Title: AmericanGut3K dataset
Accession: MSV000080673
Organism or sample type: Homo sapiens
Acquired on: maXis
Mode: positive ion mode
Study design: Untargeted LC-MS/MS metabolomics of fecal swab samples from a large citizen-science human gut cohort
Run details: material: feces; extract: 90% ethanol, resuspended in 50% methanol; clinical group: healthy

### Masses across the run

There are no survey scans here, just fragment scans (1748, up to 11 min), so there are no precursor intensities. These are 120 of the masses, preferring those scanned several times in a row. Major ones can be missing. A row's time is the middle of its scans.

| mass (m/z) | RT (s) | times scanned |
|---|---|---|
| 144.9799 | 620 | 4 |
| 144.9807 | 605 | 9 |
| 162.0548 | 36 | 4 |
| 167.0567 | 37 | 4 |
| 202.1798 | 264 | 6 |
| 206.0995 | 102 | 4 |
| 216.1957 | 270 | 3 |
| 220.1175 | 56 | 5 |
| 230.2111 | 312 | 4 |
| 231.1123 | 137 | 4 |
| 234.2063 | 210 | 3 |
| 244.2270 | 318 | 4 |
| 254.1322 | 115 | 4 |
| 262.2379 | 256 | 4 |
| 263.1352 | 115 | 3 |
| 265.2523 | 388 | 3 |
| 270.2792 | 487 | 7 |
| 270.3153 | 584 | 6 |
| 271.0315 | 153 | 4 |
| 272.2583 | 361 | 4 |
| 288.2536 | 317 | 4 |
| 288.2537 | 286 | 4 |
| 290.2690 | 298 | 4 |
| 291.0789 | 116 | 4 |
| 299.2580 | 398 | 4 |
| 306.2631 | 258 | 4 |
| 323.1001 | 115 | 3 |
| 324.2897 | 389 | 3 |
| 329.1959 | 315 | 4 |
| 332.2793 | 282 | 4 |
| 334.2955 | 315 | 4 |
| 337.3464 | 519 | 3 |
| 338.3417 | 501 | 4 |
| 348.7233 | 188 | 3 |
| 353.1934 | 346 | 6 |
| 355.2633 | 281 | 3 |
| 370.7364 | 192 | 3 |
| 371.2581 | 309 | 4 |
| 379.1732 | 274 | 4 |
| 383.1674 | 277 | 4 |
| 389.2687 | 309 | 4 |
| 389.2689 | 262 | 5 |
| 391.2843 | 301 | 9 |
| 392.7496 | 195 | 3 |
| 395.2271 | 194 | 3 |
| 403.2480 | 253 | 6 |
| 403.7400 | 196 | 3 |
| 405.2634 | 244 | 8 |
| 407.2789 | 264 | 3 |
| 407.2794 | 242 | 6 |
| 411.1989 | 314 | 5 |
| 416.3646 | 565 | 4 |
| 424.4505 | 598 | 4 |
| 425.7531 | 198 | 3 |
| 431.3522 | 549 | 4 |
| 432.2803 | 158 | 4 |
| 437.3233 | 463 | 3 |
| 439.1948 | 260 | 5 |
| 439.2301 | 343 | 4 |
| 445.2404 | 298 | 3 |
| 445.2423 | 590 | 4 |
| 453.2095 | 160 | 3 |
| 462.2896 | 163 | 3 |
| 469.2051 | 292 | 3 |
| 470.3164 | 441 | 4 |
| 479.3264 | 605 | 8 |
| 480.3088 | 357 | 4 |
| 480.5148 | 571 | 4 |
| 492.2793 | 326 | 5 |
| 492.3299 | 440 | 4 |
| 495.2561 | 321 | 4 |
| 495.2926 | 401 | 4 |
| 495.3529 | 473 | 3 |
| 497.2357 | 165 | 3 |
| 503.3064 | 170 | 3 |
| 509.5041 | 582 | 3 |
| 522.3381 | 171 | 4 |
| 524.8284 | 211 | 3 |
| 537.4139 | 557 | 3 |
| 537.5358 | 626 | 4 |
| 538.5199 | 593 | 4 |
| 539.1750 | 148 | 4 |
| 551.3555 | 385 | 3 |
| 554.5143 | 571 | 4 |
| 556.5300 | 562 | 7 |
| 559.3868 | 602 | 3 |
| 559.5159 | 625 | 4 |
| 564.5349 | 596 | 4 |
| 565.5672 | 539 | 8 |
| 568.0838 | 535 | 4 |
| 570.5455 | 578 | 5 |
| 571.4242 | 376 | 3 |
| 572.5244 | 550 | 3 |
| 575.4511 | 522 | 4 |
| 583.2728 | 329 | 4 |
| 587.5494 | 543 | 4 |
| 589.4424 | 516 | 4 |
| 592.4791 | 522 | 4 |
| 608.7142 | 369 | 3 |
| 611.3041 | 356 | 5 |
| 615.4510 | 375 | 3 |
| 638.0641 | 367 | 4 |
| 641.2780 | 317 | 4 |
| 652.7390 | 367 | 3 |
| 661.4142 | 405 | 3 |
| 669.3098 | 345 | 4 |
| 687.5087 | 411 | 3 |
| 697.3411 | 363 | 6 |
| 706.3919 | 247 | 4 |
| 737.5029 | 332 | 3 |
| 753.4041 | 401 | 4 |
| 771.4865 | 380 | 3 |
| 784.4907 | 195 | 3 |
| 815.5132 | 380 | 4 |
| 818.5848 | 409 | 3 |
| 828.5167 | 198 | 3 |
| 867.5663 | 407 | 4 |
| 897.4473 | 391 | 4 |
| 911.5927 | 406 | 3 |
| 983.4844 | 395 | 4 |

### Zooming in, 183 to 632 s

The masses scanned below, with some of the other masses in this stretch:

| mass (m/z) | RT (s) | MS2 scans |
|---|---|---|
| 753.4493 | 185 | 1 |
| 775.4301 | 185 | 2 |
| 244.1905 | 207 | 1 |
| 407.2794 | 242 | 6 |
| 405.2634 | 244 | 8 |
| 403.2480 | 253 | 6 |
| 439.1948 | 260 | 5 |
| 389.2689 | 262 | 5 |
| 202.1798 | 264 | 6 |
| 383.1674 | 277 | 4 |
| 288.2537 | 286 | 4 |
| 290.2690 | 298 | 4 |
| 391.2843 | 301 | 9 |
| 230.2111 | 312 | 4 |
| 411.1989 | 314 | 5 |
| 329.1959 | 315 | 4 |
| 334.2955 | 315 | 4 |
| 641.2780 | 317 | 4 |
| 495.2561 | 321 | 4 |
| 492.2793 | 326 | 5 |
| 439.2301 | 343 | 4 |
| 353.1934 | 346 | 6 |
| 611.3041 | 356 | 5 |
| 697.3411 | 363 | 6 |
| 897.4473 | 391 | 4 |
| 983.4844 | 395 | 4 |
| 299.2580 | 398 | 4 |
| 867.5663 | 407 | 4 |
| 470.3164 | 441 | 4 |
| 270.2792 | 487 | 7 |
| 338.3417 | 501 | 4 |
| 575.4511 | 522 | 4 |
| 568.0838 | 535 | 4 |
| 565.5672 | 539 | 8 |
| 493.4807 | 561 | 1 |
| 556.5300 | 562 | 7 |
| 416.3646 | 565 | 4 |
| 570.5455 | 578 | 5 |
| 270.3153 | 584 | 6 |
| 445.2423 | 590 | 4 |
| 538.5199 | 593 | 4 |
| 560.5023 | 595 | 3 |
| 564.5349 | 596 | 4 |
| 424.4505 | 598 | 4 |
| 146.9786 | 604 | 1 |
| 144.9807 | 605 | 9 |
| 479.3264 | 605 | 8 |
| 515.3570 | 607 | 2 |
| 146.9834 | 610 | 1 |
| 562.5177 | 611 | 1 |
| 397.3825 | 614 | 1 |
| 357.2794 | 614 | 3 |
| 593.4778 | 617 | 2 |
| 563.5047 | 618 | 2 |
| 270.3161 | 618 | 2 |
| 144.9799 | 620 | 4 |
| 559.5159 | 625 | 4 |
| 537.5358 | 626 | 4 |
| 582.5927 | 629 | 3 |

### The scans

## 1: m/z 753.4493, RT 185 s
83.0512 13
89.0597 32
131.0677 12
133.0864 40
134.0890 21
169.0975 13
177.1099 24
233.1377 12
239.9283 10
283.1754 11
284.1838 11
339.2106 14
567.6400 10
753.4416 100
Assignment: Low-mass fragments fit 89.0597 C4H9O2+. Commonly read as 89.0597 (polyethylene glycol unit), though other structures fit. No confident formula. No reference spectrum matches.

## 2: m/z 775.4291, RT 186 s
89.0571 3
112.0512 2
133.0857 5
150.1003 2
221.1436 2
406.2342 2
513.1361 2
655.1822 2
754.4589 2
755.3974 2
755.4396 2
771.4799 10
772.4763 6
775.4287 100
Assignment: Low-mass fragments fit 133.0857 C6H13O3+. Commonly read as 133.0857 (polyethylene glycol unit), though other structures fit. No confident formula. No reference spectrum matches.

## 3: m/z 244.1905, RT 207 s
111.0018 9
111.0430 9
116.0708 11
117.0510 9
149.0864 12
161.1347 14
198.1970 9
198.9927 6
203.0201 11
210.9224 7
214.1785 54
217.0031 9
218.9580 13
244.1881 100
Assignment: Losses from the precursor: CH2O to 214.1785. Low-mass fragments fit 116.0708 C5H10NO2+. Ranked ion formulas (unconfirmed): C13H26NO3+, score 0.32. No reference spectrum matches.

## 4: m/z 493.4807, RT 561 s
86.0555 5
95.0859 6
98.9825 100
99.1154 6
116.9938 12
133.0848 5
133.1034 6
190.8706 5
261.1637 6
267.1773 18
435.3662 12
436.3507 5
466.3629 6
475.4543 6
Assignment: Tentative composition C32H62NO2+. What was isolated is the M+1 isotope of that ion.

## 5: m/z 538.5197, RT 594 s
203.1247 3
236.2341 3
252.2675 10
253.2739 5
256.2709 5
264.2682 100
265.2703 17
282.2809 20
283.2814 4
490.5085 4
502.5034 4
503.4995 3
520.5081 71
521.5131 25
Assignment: Cer 18:1;O2/16:0, C34H67NO3, [M+H]+ (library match). (ceramide).
Peak formulas, by exact mass:
520.5081 C34H66NO2+
264.2682 C18H34N+
252.2675 C17H34N+

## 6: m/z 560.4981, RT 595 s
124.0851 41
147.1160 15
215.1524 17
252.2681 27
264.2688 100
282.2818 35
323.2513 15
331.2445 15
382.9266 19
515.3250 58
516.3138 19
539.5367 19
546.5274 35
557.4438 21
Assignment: Comes out with scan 5, and together they fit one molecule, C34H67NO3, as [M+H]+ there and [M+Na]+ here. From this scan alone: Low-mass fragments fit 147.1160 C11H15+. No confident formula. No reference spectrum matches.

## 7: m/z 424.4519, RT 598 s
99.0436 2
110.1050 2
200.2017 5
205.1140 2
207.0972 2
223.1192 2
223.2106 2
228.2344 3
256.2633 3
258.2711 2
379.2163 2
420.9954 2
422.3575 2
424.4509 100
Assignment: Tentative composition C28H58NO+. A better scan would help confirm this.

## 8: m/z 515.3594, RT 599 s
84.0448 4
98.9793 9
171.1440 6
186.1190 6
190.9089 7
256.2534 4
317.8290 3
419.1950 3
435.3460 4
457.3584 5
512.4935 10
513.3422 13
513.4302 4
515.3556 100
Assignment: Tentative composition C28H51O8+. A better scan would help confirm this.

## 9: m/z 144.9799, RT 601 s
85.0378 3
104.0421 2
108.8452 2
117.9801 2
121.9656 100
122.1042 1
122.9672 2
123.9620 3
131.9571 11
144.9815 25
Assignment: Reads as inorganic or metal-containing ion. A better scan would help confirm this. Estimated probability 0.78.

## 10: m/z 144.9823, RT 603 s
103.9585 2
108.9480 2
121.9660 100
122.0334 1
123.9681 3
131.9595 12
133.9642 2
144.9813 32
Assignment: Reads as inorganic or metal-containing ion. Estimated probability 0.80.

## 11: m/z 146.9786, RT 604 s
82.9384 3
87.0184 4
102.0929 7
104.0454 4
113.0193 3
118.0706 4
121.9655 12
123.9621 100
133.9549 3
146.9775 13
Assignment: Reads as inorganic or metal-containing ion. Estimated probability 0.80.

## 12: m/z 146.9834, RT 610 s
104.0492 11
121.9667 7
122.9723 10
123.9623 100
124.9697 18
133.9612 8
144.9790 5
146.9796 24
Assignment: Reads as inorganic or metal-containing ion. A better scan would help confirm this. Estimated probability 0.71.

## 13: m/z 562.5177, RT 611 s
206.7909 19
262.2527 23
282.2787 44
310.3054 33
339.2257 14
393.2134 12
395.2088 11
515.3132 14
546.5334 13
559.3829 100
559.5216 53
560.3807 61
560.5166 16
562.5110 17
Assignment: Ion formula C36H68NO3+; adduct and structure open. A better scan would help confirm this.

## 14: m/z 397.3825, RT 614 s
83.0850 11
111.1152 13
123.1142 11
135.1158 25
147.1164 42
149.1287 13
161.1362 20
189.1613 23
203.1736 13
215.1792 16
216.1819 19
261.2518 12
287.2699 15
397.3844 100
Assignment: Low-mass fragments fit 147.1164 C11H15+, 135.1158 C10H15+, 83.0850 C6H11+. No confident formula. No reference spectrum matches.

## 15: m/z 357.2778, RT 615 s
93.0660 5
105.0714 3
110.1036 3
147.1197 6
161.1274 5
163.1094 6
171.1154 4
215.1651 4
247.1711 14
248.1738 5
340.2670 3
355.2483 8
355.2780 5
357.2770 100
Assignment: Ion formula C24H37O2+; adduct and structure open. A better scan would help confirm this.

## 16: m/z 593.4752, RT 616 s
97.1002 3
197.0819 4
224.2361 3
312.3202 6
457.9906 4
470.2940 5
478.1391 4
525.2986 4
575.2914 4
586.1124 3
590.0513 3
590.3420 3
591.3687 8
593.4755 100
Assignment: Tentative composition C36H65O6+. A better scan would help confirm this.

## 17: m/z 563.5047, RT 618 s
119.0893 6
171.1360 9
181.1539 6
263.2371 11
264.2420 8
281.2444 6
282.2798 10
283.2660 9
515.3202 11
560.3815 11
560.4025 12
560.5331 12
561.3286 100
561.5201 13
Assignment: Ion formula C36H67O4+; adduct and structure open. A better scan would help confirm this. Much of the strong signal is not assigned to this ion.

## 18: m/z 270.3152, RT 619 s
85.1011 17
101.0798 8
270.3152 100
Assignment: Ion formula C18H40N+; adduct and structure open. Estimated probability 0.95. Likely class: Organonitrogen compounds. A better scan would help confirm this.
Peak formulas, by exact mass:
270.3152 C18H40N+ precursor
85.1011 C6H13+

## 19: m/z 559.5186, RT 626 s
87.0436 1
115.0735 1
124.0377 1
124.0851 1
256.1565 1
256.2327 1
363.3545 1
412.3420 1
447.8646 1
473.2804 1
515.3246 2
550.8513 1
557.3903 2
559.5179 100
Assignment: Tentative composition C34H68N2NaO2+. Another ion of the same compound would help confirm this.

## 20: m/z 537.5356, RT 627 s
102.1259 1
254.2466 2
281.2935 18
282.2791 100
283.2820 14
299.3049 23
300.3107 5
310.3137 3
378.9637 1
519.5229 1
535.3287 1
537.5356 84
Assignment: Tentatively N-[2-(hexadecanoylamino)ethyl]hexadecanamide, CCCCCCCCCCCCCCCC(=O)NCCNC(=O)CCCCCCCCCCCCCCC or a related isomer (C34H68N2O2, [M+H]+). Estimated probability 0.68. Likely class: Fatty Acyls.
Peak formulas, by exact mass:
537.5356 C34H69N2O2+ precursor
299.3049 C18H39N2O+
282.2791 C18H36NO+
281.2935 C18H37N2+

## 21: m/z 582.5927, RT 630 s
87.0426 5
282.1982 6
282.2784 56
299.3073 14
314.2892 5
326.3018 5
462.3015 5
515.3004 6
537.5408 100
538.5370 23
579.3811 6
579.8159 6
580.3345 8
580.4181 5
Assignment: Tentative composition C36H76N3O2+. A better scan would help confirm this. Much of the strong signal is not assigned to this ion.

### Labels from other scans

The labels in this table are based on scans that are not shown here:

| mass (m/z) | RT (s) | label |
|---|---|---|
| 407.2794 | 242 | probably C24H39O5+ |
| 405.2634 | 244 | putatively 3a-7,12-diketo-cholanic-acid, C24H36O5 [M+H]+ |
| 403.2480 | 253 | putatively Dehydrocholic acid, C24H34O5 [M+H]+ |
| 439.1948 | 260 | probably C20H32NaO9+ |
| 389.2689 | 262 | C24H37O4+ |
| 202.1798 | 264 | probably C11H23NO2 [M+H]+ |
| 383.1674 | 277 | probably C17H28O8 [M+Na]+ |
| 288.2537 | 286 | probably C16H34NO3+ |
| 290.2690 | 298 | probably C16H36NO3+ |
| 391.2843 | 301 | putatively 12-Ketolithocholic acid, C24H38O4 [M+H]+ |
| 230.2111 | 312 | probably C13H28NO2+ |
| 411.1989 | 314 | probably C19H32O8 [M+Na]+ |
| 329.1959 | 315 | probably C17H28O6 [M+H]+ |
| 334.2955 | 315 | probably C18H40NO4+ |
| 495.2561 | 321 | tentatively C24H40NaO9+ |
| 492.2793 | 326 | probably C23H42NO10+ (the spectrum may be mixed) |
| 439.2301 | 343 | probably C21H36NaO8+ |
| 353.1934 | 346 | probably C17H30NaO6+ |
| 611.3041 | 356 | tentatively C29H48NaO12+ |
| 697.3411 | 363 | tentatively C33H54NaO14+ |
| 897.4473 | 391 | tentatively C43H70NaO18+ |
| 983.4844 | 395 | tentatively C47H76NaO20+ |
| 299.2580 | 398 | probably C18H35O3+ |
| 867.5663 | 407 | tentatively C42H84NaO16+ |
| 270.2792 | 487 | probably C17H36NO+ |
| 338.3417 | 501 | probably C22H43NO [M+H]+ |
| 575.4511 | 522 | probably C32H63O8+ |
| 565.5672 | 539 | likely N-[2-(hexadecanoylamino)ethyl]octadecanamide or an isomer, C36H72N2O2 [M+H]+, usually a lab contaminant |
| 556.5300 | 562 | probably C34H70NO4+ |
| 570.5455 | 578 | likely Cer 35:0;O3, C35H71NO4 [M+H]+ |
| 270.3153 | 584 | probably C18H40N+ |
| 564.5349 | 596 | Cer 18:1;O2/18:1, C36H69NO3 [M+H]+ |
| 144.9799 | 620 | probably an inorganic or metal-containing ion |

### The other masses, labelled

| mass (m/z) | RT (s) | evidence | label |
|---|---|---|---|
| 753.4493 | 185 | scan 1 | no label |
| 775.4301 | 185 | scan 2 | no label |
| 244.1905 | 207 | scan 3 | no label |
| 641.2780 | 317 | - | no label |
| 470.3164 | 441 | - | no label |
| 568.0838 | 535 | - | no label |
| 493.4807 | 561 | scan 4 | perhaps an isotope peak of C32H62NO2+ |
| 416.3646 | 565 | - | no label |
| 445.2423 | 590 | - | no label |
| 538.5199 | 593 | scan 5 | putatively Cer 18:1;O2/16:0, C34H67NO3 [M+H]+ |
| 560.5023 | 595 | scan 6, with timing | probably [M+Na]+ of the molecule that gives 538.5199 (putatively Cer 18:1;O2/16:0) |
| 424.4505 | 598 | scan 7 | tentatively C28H58NO+ |
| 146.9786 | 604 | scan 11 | probably an inorganic or metal-containing ion |
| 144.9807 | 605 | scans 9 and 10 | probably an inorganic or metal-containing ion |
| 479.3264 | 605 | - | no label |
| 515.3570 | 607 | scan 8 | tentatively C28H51O8+ |
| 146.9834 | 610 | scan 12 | probably an inorganic or metal-containing ion |
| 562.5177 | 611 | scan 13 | probably C36H68NO3+ |
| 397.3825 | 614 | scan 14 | no label |
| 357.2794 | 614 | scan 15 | probably C24H37O2+ |
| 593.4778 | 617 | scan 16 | tentatively C36H65O6+ |
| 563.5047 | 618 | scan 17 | probably C36H67O4+ (the spectrum may be mixed) |
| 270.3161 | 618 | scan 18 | probably C18H40N+ |
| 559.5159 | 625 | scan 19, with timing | probably [M+Na]+ of the molecule that gives 537.5358 (tentatively N-[2-(hexadecanoylamino)ethyl]hexadecanamide or an isomer), usually a lab contaminant |
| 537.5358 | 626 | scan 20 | tentatively N-[2-(hexadecanoylamino)ethyl]hexadecanamide or an isomer, C34H68N2O2 [M+H]+, usually a lab contaminant |
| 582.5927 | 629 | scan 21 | tentatively C36H76N3O2+ (the spectrum may be mixed) |

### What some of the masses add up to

- At 593 s, 2 masses probably come from one molecule, putatively Cer 18:1;O2/16:0 (C34H67NO3): 538.5199 [M+H]+ and 560.5023 [M+Na]+.
- At 626 s, 2 masses probably come from one molecule, tentatively N-[2-(hexadecanoylamino)ethyl]hexadecanamide or an isomer (C34H68N2O2), usually a lab contaminant: 537.5358 [M+H]+ and 559.5159 [M+Na]+.